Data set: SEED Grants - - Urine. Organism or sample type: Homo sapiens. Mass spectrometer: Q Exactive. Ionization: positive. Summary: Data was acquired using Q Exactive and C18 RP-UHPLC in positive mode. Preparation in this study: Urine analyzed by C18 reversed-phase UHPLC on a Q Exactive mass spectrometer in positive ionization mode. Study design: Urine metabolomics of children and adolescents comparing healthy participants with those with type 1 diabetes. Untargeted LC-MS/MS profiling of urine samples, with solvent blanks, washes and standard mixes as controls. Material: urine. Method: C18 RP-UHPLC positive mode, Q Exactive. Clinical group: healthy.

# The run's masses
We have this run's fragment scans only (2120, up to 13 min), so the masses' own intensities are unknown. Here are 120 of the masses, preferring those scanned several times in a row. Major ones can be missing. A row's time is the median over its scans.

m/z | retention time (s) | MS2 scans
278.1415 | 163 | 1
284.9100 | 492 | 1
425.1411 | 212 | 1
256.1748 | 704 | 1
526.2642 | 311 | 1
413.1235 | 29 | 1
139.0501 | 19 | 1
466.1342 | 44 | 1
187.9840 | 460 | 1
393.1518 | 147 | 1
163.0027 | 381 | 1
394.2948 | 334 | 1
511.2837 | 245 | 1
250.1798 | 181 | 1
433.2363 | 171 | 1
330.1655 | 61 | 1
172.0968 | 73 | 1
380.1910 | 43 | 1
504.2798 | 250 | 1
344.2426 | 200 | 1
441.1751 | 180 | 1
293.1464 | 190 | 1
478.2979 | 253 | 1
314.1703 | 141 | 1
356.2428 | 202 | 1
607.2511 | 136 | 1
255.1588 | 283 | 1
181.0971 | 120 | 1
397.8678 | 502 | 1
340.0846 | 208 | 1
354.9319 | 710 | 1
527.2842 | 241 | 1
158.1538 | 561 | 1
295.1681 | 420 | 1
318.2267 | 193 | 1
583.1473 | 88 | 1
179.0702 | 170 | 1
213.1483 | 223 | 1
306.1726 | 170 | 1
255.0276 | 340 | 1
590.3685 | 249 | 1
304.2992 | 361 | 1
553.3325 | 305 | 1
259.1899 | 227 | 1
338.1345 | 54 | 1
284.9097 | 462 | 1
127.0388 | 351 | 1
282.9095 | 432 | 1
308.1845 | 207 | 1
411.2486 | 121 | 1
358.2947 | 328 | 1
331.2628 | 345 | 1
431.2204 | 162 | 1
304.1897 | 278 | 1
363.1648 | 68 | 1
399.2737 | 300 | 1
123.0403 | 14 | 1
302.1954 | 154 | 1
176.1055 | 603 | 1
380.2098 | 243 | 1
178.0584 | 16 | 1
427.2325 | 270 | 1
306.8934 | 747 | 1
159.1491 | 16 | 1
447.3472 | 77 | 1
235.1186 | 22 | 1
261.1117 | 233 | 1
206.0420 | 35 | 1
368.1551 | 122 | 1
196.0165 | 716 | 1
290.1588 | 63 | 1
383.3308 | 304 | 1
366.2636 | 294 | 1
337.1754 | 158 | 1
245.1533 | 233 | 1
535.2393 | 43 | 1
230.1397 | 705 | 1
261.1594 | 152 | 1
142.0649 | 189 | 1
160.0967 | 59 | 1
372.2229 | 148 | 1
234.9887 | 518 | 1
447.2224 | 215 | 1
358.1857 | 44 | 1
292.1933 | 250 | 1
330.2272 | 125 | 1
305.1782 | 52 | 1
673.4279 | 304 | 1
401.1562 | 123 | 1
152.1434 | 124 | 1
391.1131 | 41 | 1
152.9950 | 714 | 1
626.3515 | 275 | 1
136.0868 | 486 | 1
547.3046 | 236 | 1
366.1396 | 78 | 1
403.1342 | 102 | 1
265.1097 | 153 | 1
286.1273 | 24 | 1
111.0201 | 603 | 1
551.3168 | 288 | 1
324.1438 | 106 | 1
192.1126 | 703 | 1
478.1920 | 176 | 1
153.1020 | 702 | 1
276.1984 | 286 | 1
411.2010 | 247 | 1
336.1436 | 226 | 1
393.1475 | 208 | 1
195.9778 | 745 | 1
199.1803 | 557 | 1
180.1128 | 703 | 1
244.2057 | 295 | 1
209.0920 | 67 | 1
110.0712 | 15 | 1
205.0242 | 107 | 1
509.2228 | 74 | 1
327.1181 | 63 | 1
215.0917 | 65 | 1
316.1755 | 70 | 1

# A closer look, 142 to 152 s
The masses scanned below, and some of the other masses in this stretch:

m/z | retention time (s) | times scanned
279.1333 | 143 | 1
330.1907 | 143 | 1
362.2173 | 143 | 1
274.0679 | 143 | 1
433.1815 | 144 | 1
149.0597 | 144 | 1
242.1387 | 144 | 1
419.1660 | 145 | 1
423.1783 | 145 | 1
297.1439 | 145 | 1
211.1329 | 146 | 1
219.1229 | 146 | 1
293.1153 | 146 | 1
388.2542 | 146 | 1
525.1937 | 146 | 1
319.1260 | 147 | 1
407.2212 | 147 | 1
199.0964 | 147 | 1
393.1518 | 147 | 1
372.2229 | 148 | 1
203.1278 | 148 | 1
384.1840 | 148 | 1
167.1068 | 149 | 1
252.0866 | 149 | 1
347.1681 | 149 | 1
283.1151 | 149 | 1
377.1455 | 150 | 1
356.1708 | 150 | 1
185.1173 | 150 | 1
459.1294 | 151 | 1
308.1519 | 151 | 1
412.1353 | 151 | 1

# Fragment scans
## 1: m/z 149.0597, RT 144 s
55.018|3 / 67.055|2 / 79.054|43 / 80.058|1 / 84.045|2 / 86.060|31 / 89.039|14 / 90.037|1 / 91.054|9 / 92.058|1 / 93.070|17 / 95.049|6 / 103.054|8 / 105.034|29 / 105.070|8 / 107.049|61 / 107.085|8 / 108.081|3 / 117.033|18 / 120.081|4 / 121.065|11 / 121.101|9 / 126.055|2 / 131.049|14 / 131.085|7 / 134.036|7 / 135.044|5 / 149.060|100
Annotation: Ion formula C9H9O2+; adduct and structure open.

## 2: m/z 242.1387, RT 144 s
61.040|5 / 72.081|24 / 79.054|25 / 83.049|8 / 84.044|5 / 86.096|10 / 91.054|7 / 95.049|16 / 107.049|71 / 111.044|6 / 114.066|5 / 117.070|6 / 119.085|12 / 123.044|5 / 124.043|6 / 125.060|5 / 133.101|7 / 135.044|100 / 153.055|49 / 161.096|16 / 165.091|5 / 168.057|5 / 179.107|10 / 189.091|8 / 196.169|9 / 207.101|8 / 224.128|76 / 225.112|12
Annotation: Ion formula C12H20NO4+; adduct and structure open.

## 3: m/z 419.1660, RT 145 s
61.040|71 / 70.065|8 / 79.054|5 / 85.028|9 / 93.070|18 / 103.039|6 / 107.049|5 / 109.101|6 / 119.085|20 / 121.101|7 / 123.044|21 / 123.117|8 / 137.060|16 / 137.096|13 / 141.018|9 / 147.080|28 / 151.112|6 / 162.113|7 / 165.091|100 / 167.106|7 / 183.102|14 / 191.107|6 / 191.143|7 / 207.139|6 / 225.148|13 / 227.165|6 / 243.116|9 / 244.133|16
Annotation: Tentative formulas, best first: C17H27N2O10+ 0.75. If right, neutral C17H26N2O10, [M+H]+. By mass alone: 137.096 C9H13O+, 123.044 C7H7O2+, 119.085 C9H11+, 93.070 C7H9+, 85.028 C4H5O2+.

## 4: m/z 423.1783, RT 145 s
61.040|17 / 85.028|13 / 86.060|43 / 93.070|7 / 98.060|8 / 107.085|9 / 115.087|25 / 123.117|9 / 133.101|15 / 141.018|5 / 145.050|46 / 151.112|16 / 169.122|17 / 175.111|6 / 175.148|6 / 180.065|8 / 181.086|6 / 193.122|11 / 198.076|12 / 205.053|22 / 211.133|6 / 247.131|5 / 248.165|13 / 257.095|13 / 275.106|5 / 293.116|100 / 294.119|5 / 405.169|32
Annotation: [M+H]+ of C17H30N2O8S; best candidate, uncertain: CC(C)(CO)C(O)C(=O)NCCC(=O)NCCSC(=O)CC(O)CCC(=O)O.
Possible structures for C17H30N2O8S [M+H]+ (probability): CC(C)(CO)C(O)C(=O)NCCC(=O)NCCSC(=O)CC(O)CCC(=O)O 64%; other 36%

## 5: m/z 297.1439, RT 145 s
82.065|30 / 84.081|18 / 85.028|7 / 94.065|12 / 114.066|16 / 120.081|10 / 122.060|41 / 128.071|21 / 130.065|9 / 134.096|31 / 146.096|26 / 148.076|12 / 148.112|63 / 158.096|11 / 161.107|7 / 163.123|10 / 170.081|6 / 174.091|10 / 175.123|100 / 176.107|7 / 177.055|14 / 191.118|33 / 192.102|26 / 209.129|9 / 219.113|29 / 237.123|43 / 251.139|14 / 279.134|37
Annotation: Ion C14H21N2O5+, likely [M+H]+ of C14H20N2O5; structure open.
Possible structures for C14H20N2O5 [M+H]+ (probability): CC(=O)NC(CCCCn1c(C=O)ccc1CO)C(=O)O (in silico) 7%; CC(=O)OCc1ccc(C=O)n1CCCCC(N)C(=O)O (in silico) 3%; other 90%

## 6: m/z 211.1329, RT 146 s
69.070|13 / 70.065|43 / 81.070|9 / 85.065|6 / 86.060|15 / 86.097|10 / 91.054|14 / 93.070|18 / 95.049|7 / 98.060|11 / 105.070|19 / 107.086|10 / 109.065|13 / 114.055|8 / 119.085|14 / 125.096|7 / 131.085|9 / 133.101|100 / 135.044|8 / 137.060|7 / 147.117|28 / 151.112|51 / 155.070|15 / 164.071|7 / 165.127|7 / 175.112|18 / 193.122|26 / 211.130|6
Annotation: Neutral losses: H2O to 193.122, 2 H2O to 175.112, C2H4O2 to 151.112, CH2O2 + H2O to 147.117. By mass alone: 151.112 C10H15O+, 147.117 C11H15+, 133.101 C10H13+, 105.070 C8H9+, 93.070 C7H9+.

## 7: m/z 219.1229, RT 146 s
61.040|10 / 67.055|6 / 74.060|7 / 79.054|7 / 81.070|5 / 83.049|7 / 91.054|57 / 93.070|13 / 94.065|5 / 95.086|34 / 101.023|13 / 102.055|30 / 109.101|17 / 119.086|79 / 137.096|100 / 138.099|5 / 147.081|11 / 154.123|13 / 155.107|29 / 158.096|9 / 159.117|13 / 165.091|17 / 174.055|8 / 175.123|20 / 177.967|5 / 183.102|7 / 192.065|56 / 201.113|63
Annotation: Ion C10H19O5+, likely [M+H]+ of C10H18O5; structure open. Class: Hydroxy acids and derivatives.

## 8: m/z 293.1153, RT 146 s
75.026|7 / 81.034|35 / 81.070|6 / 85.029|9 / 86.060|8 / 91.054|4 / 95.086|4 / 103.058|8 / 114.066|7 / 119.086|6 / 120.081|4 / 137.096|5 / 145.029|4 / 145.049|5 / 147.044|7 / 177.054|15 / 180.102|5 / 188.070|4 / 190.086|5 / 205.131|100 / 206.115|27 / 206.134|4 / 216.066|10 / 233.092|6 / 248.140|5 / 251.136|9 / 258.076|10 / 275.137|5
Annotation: By mass alone: 114.066 C4H8N3O+, 86.060 C4H8NO+, 85.029 C4H5O2+, 81.070 C6H9+, 81.034 C5H5O+.

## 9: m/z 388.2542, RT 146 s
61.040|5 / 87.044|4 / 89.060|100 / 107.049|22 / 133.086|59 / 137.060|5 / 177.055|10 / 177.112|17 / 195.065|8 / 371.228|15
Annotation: [M+NH4]+ of C16H34O9, probably Octaethylene glycol, OCCOCCOCCOCCOCCOCCOCCOCCO. Class: Organooxygen compounds.
Possible structures for C16H34O9 [M+NH4]+ (probability): Octaethylene glycol, OCCOCCOCCOCCOCCOCCOCCOCCO 88%; other 12%

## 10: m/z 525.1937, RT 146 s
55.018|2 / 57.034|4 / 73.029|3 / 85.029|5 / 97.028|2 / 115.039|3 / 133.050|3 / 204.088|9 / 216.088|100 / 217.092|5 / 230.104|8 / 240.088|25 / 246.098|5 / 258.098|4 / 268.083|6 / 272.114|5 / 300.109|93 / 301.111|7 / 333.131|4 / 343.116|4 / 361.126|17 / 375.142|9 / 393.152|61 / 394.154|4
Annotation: [M+H]+ of C21H28N6O10; best candidate, uncertain: COC(=O)NC(C(=O)OC)C(O)Cc1c(C)nc2n(C)c3c(ncn3C3OC(CO)C(O)C3O)c(=O)n12. Class: Purine nucleosides.
Possible structures for C21H28N6O10 [M+H]+ (probability): COC(=O)NC(C(=O)OC)C(O)Cc1c(C)nc2n(C)c3c(ncn3C3OC(CO)C(O)C3O)c(=O)n12 59%; other 41%

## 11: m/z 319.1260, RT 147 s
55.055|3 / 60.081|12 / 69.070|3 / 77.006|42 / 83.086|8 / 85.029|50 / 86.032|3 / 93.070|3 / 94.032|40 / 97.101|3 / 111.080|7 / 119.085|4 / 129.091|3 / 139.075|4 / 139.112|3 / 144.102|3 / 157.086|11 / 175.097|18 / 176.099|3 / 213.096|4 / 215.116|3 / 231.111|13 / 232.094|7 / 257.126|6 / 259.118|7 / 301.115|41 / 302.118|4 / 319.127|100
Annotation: Comes out with scan 5, and the two masses fit one molecule, C14H20N2O5, as [M+H]+ there and [M+Na]+ here. So this ion is probably C14H20N2NaO5+.
Possible structures for C14H20N2O5 [M+Na]+ (probability): CC(=O)NC(CCCCn1c(C=O)ccc1CO)C(=O)O (in silico) 13%; CC=CC1CC(C(=O)O)N2C(=O)CC(O)C(NC(C)=O)C12 10%; other 77%

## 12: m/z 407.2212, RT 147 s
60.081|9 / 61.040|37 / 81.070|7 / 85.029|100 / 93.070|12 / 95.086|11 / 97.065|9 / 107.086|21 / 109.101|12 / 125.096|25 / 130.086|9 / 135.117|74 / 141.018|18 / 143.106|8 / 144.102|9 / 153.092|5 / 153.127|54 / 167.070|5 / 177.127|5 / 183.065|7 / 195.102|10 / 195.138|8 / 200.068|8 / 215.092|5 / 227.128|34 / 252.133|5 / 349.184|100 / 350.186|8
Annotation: Ion C18H35N2O6S+, likely [M+H]+ of C18H34N2O6S; structure open. A better scan would help confirm this.
Possible structures for C18H34N2O6S [M+H]+ (probability): CCCCCC(CC(=O)OC(CC(=O)[O-])C[N+](C)(C)C)SCC(N)C(=O)O (in silico) 15%; other 85%

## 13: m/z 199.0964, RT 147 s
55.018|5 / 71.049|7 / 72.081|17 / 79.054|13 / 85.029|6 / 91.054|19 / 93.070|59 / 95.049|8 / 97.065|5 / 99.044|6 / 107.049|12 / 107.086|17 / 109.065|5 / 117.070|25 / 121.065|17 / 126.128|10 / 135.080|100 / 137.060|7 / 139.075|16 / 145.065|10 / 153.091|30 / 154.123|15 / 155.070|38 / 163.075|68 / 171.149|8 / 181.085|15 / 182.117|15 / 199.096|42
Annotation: Ion C10H15O4+, likely [M+H]+ of C10H14O4; structure open.

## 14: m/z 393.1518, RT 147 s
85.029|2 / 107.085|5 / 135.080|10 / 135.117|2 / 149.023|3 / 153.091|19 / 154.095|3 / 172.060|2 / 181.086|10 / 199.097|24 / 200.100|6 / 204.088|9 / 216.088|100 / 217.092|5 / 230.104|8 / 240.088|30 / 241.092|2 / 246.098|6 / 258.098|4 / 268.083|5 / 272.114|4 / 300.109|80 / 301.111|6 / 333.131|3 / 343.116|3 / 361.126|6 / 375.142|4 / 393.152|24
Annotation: [M+H]+ of C16H20N6O6; best candidate, uncertain: COC(=O)NC(C(=O)OC)C(O)Cc1c(C)nc2n(C)c3nc[nH]c3c(=O)n12. A better scan would help confirm this.
Possible structures for C16H20N6O6 [M+H]+ (probability): COC(=O)NC(C(=O)OC)C(O)Cc1c(C)nc2n(C)c3nc[nH]c3c(=O)n12 61%; other 39%

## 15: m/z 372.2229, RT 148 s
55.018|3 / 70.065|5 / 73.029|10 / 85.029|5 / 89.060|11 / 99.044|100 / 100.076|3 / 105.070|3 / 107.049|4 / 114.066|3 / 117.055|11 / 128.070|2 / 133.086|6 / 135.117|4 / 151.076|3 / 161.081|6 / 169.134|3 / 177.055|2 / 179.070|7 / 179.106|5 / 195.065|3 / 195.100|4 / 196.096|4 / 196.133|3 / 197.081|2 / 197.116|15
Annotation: Ion C15H34NO9+, likely [M+NH4]+ of C15H30O9; structure open. Class: Carboxylic acids and derivatives.

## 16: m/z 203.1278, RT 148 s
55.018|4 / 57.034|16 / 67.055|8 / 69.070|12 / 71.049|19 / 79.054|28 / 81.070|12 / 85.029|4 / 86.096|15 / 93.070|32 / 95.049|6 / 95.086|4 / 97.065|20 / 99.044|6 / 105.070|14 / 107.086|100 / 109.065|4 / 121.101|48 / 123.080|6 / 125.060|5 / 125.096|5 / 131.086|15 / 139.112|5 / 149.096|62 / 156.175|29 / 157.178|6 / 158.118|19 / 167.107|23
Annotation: Neutral losses: 2 H2O to 167.107, 3 H2O to 149.096. By mass alone: 158.118 C8H16NO2+, 97.065 C6H9O+, 86.096 C5H12N+, 71.049 C4H7O+, 57.034 C3H5O+. Often a marker: 86.096 (leucine or isoleucine immonium); isomers are possible.

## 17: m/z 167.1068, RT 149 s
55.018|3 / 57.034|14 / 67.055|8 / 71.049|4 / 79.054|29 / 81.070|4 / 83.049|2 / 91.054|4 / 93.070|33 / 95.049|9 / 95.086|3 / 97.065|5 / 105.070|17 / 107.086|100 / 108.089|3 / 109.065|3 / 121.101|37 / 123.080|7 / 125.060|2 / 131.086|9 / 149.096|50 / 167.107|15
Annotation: Ion formula C10H15O2+; adduct and structure open.

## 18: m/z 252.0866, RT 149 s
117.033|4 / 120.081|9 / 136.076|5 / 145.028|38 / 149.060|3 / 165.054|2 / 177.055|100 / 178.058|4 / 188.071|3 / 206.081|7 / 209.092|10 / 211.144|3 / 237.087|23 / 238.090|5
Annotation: Ion formula C12H14NO5+; adduct and structure open.

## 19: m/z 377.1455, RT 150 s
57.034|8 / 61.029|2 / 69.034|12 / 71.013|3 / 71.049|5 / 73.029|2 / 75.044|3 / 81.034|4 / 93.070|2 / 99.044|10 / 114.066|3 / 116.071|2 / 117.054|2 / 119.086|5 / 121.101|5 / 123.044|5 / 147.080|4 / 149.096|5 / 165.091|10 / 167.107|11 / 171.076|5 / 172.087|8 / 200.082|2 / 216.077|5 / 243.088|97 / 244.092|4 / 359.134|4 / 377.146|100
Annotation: [M+H]+ of C17H20N4O6. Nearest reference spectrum Riboflavin, Cc1cc2nc3c(=O)[nH]c(=O)nc-3n(CC(O)C(O)C(O)CO)c2cc1C; the fit is partial, so an isomer is as likely. (Organoheterocyclic compounds / Pteridines and derivatives)

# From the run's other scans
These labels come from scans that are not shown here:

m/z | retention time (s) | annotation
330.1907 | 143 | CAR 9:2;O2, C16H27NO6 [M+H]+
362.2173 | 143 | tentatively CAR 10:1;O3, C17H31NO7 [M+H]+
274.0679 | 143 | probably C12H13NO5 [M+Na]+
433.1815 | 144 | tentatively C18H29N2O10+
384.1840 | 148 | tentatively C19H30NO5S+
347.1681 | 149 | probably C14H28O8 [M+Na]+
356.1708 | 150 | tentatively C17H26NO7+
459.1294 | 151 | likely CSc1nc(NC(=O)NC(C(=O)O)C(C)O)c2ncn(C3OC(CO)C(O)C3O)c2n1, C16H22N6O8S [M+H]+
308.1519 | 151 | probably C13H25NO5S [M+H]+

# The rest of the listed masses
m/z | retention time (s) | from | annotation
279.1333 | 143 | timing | probably [M+H-H2O]+ of the molecule that gives 297.1439 (C14H20N2O5)
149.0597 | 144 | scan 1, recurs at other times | C9H9O2+ (perhaps background, or a peak's tail)
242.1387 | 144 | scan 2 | C12H20NO4+
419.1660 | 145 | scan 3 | unassigned
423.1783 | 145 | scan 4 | tentatively CC(C)(CO)C(O)C(=O)NCCC(=O)NCCSC(=O)CC(O)CCC(=O)O, C17H30N2O8S [M+H]+
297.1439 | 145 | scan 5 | probably C14H20N2O5 [M+H]+
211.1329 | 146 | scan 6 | unassigned
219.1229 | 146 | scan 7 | probably C10H18O5 [M+H]+
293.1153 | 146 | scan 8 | unassigned
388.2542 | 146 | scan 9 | likely Octaethylene glycol, C16H34O9 [M+NH4]+, usually a lab contaminant
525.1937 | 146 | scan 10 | tentatively COC(=O)NC(C(=O)OC)C(O)Cc1c(C)nc2n(C)c3c(ncn3C3OC(CO)C(O)C3O)c(=O)n12, C21H28N6O10 [M+H]+
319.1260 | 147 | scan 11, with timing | probably [M+Na]+ of the molecule that gives 297.1439 (C14H20N2O5)
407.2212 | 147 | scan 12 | probably C18H34N2O6S [M+H]+
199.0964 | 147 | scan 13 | probably C10H14O4 [M+H]+
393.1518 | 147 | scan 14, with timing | tentatively COC(=O)NC(C(=O)OC)C(O)Cc1c(C)nc2n(C)c3nc[nH]c3c(=O)n12, C16H20N6O6 [M+H]+, though it may just be [M+K]+ of the molecule that gives 372.2229 (C15H30O9)
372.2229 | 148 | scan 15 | probably C15H30O9 [M+NH4]+
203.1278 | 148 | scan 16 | unassigned
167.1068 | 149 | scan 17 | C10H15O2+
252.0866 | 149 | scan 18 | C12H14NO5+
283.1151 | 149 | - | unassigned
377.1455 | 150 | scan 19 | tentatively Riboflavin or an isomer, C17H20N4O6 [M+H]+
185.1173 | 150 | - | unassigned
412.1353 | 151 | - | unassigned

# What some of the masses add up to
- At 145 s, 3 masses probably come from one molecule, C14H20N2O5: 297.1439 [M+H]+, 319.1260 [M+Na]+ and 279.1333 [M+H-H2O]+.